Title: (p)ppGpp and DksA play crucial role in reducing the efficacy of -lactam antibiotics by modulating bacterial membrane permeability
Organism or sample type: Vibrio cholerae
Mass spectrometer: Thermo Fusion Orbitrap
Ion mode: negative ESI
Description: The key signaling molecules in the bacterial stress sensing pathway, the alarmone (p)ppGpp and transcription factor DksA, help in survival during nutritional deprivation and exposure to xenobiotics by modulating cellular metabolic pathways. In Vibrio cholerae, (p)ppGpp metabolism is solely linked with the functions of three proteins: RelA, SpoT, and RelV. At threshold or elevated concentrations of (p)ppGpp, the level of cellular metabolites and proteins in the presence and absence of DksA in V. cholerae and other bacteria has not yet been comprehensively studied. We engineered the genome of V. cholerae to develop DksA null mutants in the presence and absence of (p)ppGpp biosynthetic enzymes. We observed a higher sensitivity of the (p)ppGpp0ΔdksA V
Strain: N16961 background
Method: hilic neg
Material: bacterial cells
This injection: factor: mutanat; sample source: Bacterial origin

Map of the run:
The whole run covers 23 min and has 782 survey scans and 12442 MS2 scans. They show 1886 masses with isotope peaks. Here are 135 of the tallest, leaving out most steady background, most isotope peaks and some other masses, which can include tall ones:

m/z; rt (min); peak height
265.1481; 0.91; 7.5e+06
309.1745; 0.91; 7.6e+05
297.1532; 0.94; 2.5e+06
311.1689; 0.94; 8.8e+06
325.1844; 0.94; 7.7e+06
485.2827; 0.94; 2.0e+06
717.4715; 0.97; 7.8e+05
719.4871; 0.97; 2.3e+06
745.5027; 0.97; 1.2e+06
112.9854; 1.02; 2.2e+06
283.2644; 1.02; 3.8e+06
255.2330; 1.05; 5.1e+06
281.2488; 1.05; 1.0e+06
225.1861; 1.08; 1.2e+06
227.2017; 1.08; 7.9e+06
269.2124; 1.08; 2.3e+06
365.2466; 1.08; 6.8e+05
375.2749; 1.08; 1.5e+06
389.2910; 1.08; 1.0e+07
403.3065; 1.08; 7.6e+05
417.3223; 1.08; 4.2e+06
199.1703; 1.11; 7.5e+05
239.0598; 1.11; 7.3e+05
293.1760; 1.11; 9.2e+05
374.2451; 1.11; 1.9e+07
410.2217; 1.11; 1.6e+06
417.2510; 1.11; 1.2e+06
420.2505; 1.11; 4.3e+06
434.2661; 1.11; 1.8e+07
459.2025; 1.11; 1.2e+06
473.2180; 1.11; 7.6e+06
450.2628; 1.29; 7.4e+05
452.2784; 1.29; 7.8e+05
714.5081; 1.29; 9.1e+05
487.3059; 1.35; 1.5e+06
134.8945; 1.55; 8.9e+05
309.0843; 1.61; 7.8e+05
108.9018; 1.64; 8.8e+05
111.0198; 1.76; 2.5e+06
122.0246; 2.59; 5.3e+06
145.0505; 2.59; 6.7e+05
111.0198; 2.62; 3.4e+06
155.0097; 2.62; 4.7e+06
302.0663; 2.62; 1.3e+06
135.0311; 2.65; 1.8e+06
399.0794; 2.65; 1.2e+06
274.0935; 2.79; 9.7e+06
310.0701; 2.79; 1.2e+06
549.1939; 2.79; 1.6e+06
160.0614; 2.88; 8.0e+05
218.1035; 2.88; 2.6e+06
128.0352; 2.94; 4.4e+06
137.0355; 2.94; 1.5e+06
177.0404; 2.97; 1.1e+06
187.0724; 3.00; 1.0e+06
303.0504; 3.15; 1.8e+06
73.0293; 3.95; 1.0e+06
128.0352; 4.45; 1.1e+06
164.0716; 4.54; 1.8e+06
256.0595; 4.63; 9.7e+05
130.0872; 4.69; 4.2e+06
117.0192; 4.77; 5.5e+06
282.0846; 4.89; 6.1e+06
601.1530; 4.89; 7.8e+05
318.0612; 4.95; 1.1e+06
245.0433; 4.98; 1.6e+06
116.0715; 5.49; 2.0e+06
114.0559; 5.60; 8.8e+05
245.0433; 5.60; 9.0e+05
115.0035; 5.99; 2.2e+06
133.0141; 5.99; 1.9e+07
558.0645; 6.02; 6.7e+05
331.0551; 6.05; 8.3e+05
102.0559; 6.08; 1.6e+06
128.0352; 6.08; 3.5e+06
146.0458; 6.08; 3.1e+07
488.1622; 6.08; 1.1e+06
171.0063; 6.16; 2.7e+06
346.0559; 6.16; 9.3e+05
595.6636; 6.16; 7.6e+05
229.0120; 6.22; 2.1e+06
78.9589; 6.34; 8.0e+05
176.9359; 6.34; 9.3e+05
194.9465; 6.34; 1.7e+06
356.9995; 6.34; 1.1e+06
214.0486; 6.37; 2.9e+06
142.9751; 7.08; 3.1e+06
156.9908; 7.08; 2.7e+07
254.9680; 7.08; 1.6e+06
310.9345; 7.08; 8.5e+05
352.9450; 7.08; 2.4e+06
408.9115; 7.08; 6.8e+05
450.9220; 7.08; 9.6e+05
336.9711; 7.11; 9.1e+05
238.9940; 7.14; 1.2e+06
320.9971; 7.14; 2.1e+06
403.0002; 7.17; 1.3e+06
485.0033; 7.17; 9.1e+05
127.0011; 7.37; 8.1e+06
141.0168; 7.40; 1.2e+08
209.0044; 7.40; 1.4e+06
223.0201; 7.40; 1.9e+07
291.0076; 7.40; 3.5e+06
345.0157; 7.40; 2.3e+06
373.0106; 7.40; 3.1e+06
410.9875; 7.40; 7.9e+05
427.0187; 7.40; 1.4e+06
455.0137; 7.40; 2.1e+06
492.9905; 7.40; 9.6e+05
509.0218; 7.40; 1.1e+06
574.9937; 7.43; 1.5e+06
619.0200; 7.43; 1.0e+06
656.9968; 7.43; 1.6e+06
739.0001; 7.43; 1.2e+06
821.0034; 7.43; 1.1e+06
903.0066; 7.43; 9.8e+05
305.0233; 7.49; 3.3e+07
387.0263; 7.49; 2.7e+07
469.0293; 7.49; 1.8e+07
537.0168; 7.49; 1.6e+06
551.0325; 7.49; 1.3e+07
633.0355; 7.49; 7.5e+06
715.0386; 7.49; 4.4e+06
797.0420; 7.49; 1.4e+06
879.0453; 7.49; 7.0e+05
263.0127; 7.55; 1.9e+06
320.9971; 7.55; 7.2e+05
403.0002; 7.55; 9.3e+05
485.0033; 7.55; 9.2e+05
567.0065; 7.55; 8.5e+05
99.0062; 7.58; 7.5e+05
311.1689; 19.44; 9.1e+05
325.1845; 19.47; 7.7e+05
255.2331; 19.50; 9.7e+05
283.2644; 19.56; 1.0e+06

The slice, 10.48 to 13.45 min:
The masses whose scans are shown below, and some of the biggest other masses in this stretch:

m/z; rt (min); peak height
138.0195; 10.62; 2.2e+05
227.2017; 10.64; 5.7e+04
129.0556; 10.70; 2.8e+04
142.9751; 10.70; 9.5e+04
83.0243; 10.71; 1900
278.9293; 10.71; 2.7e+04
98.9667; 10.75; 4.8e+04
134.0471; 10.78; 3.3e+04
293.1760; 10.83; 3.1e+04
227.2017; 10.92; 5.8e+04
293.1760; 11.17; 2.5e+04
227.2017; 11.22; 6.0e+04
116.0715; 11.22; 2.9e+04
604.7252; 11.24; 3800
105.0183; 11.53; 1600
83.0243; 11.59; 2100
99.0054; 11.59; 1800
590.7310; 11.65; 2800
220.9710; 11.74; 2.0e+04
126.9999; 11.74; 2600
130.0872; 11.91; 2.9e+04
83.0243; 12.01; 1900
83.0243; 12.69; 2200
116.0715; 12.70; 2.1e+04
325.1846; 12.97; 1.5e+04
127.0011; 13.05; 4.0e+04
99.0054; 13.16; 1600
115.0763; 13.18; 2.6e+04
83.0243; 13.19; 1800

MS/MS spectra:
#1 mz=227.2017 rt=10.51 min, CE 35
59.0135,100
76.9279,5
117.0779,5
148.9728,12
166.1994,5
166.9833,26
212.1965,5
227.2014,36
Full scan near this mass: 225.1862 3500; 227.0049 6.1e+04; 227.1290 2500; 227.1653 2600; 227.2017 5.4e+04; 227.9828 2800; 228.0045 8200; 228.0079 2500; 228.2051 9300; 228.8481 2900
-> Ion C14H27O2-, likely [M-H]- of C14H28O2; structure open. Class: Fatty Acyls.
Peak assignments: 59.0135 C2H3O2-; 227.2014 C14H27O2- precursor
Candidates for C14H28O2 [M-H]-, with the chance of each: Dodecyl acetate, CCCCCCCCCCCCOC(C)=O (11%); Myristic acid, CCCCCCCCCCCCCC(=O)O (10%); something else (79%)

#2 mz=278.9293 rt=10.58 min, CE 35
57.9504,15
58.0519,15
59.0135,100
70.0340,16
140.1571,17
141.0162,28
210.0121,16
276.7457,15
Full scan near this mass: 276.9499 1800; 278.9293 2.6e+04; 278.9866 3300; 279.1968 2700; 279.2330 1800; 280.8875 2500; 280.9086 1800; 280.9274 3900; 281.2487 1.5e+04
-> Likely salt cluster ion: C4H6O8ClNaK-.

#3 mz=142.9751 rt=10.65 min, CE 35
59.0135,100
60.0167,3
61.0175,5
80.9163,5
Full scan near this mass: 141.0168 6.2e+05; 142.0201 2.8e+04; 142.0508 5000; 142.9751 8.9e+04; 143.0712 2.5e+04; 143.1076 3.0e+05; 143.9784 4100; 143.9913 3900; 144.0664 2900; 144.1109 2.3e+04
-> Ion formula probably C2H4ClO5-. This ion alone may not settle the call. The spectrum may be mixed.

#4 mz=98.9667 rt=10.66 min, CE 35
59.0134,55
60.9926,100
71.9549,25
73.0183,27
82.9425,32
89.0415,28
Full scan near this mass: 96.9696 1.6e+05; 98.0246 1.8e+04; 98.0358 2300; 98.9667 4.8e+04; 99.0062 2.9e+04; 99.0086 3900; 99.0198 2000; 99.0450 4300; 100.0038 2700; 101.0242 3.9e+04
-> Losses from the precursor: HCN to 71.9549. No confident formula. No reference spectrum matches.

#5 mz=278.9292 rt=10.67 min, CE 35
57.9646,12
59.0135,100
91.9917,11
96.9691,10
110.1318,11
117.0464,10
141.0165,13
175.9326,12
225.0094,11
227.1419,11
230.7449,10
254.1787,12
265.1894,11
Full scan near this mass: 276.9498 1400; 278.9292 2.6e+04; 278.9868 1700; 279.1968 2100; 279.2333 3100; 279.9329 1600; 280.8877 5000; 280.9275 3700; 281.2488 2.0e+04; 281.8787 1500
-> Likely salt cluster ion: C4H6O8ClNaK-. This scan alone may not settle the call.

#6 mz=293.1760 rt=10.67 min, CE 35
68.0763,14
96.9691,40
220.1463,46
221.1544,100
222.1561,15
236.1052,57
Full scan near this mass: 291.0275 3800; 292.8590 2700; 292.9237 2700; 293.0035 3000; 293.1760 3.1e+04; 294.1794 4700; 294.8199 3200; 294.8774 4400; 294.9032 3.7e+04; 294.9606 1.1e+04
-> The ion is C17H25O4-.
Peak assignments: 220.1463 C14H20O2-•; 221.1544 C14H21O2- (loss of C3H4O2); 236.1052 C13H16O4-•

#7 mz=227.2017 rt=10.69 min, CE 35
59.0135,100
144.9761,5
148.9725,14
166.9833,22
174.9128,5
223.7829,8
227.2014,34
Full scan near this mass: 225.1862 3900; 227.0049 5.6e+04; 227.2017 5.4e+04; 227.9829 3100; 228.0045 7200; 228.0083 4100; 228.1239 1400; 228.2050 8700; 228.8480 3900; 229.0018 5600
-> Ion C14H27O2-, likely [M-H]- of C14H28O2; structure open. Class: Fatty Acyls.
Peak assignments: 59.0135 C2H3O2-; 227.2014 C14H27O2- precursor
Candidates for C14H28O2 [M-H]-, with the chance of each: Dodecyl acetate, CCCCCCCCCCCCOC(C)=O (11%); Myristic acid, CCCCCCCCCCCCCC(=O)O (10%); something else (79%)

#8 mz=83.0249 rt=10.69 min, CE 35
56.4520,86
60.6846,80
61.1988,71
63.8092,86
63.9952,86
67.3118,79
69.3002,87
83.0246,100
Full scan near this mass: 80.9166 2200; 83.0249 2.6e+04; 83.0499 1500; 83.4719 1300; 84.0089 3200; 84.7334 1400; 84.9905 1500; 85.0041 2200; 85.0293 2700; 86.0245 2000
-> Ion formula probably C3H3N2O-. This scan alone may not settle the call. Some main peaks are unassigned, so the spectrum may be mixed.

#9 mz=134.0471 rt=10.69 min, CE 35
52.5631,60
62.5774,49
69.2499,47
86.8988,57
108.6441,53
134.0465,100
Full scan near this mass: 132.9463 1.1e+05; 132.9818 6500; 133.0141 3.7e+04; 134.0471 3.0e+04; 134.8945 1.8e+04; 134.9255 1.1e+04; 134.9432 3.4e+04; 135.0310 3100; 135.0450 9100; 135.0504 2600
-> Ion formula probably C5H4N5-. This scan alone may not settle the call. Some main peaks are unassigned, so the spectrum may be mixed.

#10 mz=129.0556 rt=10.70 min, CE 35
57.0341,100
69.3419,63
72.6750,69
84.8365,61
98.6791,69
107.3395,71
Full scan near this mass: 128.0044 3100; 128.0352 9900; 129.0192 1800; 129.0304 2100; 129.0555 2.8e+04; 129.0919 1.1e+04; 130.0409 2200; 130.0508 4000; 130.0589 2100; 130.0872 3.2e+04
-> The ion is C6H9O3-. This scan alone may not settle the call. Some main peaks are unassigned, so the spectrum may be mixed.

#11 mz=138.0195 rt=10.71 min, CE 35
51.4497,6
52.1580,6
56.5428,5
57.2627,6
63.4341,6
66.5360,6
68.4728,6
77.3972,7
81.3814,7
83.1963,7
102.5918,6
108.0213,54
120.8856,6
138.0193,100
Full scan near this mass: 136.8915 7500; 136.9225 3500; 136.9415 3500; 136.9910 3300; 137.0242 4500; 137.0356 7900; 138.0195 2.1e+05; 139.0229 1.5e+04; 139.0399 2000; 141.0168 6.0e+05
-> The ion is C6H4NO3-. This scan alone may not settle the call.

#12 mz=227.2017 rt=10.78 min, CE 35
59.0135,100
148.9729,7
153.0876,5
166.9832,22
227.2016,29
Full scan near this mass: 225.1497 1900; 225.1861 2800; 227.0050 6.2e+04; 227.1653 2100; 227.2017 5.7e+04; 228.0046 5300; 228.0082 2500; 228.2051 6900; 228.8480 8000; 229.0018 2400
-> Ion C14H27O2-, likely [M-H]- of C14H28O2; structure open. Class: Fatty Acyls.
Peak assignments: 59.0135 C2H3O2-; 227.2016 C14H27O2- precursor
Candidates for C14H28O2 [M-H]-, with the chance of each: Dodecyl acetate, CCCCCCCCCCCCOC(C)=O (11%); Myristic acid, CCCCCCCCCCCCCC(=O)O (10%); something else (79%)

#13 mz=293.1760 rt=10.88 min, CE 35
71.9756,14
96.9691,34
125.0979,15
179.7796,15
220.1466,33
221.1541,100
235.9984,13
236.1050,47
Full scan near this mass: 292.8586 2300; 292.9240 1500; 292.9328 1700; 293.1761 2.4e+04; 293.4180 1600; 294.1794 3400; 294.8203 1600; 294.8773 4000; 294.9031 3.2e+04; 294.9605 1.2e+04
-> The ion is C17H25O4-.
Peak assignments: 220.1466 C14H20O2-•; 221.1541 C14H21O2- (loss of C3H4O2); 236.1050 C13H16O4-•

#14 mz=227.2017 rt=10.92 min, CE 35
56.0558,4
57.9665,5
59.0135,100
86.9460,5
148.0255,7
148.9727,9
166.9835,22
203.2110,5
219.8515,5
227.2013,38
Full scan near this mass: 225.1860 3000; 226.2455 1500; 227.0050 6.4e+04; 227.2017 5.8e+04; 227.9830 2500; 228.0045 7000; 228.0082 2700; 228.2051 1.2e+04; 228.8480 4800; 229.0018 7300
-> Ion C14H27O2-, likely [M-H]- of C14H28O2; structure open. Class: Fatty Acyls.
Peak assignments: 59.0135 C2H3O2-; 227.2013 C14H27O2- precursor
Candidates for C14H28O2 [M-H]-, with the chance of each: Dodecyl acetate, CCCCCCCCCCCCOC(C)=O (11%); Myristic acid, CCCCCCCCCCCCCC(=O)O (10%); something else (79%)

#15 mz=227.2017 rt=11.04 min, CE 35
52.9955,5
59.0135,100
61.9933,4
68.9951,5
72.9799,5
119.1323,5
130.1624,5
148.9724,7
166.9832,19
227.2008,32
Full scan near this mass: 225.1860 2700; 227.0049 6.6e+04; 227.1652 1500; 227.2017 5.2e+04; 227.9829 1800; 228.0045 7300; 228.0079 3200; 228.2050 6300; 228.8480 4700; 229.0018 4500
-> Ion C14H27O2-, likely [M-H]- of C14H28O2; structure open. Class: Fatty Acyls.
Peak assignments: 59.0135 C2H3O2-; 227.2008 C14H27O2- precursor
Candidates for C14H28O2 [M-H]-, with the chance of each: Dodecyl acetate, CCCCCCCCCCCCOC(C)=O (11%); Myristic acid, CCCCCCCCCCCCCC(=O)O (10%); something else (79%)

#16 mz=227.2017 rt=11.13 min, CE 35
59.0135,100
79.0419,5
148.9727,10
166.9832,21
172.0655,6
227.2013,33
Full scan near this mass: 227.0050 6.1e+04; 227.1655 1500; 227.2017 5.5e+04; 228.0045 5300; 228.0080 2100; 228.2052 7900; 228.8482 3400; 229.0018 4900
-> Ion C14H27O2-, likely [M-H]- of C14H28O2; structure open. Class: Fatty Acyls.
Peak assignments: 59.0135 C2H3O2-; 227.2013 C14H27O2- precursor
Candidates for C14H28O2 [M-H]-, with the chance of each: Dodecyl acetate, CCCCCCCCCCCCOC(C)=O (11%); Myristic acid, CCCCCCCCCCCCCC(=O)O (10%); something else (79%)

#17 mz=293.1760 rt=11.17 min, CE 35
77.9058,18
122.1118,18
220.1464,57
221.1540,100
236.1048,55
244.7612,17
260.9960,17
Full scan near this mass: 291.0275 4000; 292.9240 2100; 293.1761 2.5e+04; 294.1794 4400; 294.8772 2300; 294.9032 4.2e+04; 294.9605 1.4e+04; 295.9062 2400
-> The ion is C17H25O4-.
Peak assignments: 220.1464 C14H20O2-•; 221.1540 C14H21O2- (loss of C3H4O2); 236.1048 C13H16O4-•

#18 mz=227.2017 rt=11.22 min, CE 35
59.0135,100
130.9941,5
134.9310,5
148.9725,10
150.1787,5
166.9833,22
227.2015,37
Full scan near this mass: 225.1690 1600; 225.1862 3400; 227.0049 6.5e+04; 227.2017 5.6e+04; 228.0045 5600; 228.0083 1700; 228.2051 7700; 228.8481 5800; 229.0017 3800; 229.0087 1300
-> Ion C14H27O2-, likely [M-H]- of C14H28O2; structure open. Class: Fatty Acyls.
Peak assignments: 59.0135 C2H3O2-; 227.2015 C14H27O2- precursor
Candidates for C14H28O2 [M-H]-, with the chance of each: Dodecyl acetate, CCCCCCCCCCCCOC(C)=O (11%); Myristic acid, CCCCCCCCCCCCCC(=O)O (10%); something else (79%)

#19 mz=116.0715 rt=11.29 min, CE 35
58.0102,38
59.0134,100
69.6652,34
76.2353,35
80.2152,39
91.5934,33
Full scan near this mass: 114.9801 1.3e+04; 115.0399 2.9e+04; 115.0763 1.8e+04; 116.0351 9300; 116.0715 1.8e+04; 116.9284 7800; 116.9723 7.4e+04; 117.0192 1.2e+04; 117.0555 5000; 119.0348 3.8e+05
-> The ion is C5H10NO2-. This scan alone may not settle the call. Some main peaks are unassigned, so the spectrum may be mixed.

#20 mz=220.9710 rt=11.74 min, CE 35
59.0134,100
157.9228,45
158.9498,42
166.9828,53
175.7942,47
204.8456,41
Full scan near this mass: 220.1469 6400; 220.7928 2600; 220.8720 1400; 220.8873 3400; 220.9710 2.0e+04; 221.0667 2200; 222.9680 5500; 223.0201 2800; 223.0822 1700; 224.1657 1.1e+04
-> Likely inorganic or metal-containing ion.

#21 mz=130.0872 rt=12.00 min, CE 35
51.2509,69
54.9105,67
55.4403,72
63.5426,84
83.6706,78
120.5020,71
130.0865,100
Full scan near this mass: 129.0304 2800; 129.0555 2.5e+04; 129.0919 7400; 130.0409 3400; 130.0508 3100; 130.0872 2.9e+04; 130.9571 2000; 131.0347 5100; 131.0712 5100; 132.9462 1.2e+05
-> Ion formula probably C6H12NO2-. This scan alone may not settle the call. Some main peaks are unassigned, so the spectrum may be mixed.

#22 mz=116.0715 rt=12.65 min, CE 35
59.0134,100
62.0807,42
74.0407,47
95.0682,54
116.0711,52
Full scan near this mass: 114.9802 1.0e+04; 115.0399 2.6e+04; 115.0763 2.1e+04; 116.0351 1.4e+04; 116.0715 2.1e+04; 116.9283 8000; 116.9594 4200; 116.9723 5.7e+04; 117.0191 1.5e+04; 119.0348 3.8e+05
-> Ion C5H10NO2-, likely [M-H]- of C5H11NO2; structure open.

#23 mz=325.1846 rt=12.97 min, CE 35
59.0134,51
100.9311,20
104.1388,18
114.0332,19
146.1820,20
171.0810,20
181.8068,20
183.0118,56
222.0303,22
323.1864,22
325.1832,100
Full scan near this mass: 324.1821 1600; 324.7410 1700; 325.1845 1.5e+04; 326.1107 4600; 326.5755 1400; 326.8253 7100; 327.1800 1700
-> Ion formula probably C18H29O3S-.

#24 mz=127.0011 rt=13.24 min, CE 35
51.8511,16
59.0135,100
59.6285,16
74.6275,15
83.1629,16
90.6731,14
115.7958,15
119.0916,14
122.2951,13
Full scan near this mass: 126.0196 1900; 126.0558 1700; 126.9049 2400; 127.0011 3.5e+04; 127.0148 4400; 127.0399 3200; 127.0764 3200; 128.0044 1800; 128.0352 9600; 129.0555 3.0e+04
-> The ion is C3H4NaO4-. This ion alone may not settle the call. Some main peaks are unassigned, so the spectrum may be mixed.

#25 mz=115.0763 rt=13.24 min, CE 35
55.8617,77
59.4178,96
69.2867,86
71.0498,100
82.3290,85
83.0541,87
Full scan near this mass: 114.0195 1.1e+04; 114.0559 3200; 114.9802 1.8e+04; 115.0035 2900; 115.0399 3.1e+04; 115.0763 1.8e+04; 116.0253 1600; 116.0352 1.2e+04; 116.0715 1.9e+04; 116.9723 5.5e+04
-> Ion formula probably C6H11O2-. This scan alone may not settle the call. Some main peaks are unassigned, so the spectrum may be mixed. The spectrum may be mixed.

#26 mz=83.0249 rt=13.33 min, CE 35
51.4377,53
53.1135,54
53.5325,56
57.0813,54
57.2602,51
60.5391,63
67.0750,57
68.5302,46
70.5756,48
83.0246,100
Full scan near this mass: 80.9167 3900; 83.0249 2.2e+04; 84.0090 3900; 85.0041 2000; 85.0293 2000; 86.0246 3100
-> Ion formula probably C3H3N2O-. This scan alone may not settle the call. Some main peaks are unassigned, so the spectrum may be mixed.

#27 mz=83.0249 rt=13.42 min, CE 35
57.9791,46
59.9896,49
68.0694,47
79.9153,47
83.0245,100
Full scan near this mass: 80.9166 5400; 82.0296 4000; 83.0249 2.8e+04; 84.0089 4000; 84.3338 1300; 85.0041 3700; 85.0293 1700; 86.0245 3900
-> Ion formula probably C3H3N2O-. This scan alone may not settle the call. Some main peaks are unassigned, so the spectrum may be mixed.

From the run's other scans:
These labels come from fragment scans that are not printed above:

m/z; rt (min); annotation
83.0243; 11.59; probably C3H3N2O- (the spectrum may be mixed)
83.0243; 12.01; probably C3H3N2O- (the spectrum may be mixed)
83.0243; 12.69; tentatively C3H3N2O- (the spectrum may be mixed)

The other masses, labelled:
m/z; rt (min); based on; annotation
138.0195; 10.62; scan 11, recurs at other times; probably C6H4NO3- (perhaps background, or a peak's tail)
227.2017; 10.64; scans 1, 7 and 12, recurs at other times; probably C14H28O2 [M-H]- (perhaps background, or a peak's tail)
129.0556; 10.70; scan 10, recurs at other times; probably C6H9O3- (the spectrum may be mixed) (perhaps background, or a peak's tail)
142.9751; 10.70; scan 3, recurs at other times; tentatively C2H4ClO5- (the spectrum may be mixed) (perhaps background, or a peak's tail)
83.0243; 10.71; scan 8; tentatively C3H3N2O- (the spectrum may be mixed)
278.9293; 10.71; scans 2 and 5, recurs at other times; probably a salt cluster ion (perhaps background, or a peak's tail)
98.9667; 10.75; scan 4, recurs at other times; not assigned (perhaps background, or a peak's tail)
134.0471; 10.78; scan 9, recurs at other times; tentatively C5H4N5- (the spectrum may be mixed) (perhaps background, or a peak's tail)
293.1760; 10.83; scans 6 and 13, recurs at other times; C17H25O4- (perhaps background, or a peak's tail)
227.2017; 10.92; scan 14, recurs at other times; probably C14H28O2 [M-H]- (perhaps background, or a peak's tail)
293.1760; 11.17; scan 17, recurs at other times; C17H25O4- (perhaps background, or a peak's tail)
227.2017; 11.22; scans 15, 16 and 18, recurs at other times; probably C14H28O2 [M-H]- (perhaps background, or a peak's tail)
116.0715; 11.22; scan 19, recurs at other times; probably C5H10NO2- (the spectrum may be mixed) (perhaps background, or a peak's tail)
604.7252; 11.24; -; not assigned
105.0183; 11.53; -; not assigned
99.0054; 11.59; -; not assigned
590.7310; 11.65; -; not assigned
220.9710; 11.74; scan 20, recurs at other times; probably an inorganic or metal-containing ion (perhaps background, or a peak's tail)
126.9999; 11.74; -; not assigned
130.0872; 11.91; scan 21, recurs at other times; tentatively C6H12NO2- (the spectrum may be mixed) (perhaps background, or a peak's tail)
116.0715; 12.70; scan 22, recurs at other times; probably C5H11NO2 [M-H]- (perhaps background, or a peak's tail)
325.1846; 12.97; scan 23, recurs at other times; tentatively C18H29O3S- (perhaps background, or a peak's tail)
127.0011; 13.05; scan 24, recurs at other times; probably C3H4NaO4- (the spectrum may be mixed) (perhaps background, or a peak's tail)
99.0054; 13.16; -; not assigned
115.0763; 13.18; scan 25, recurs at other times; tentatively C6H11O2- (the spectrum may be mixed) (perhaps background, or a peak's tail)
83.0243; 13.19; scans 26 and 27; tentatively C3H3N2O- (the spectrum may be mixed)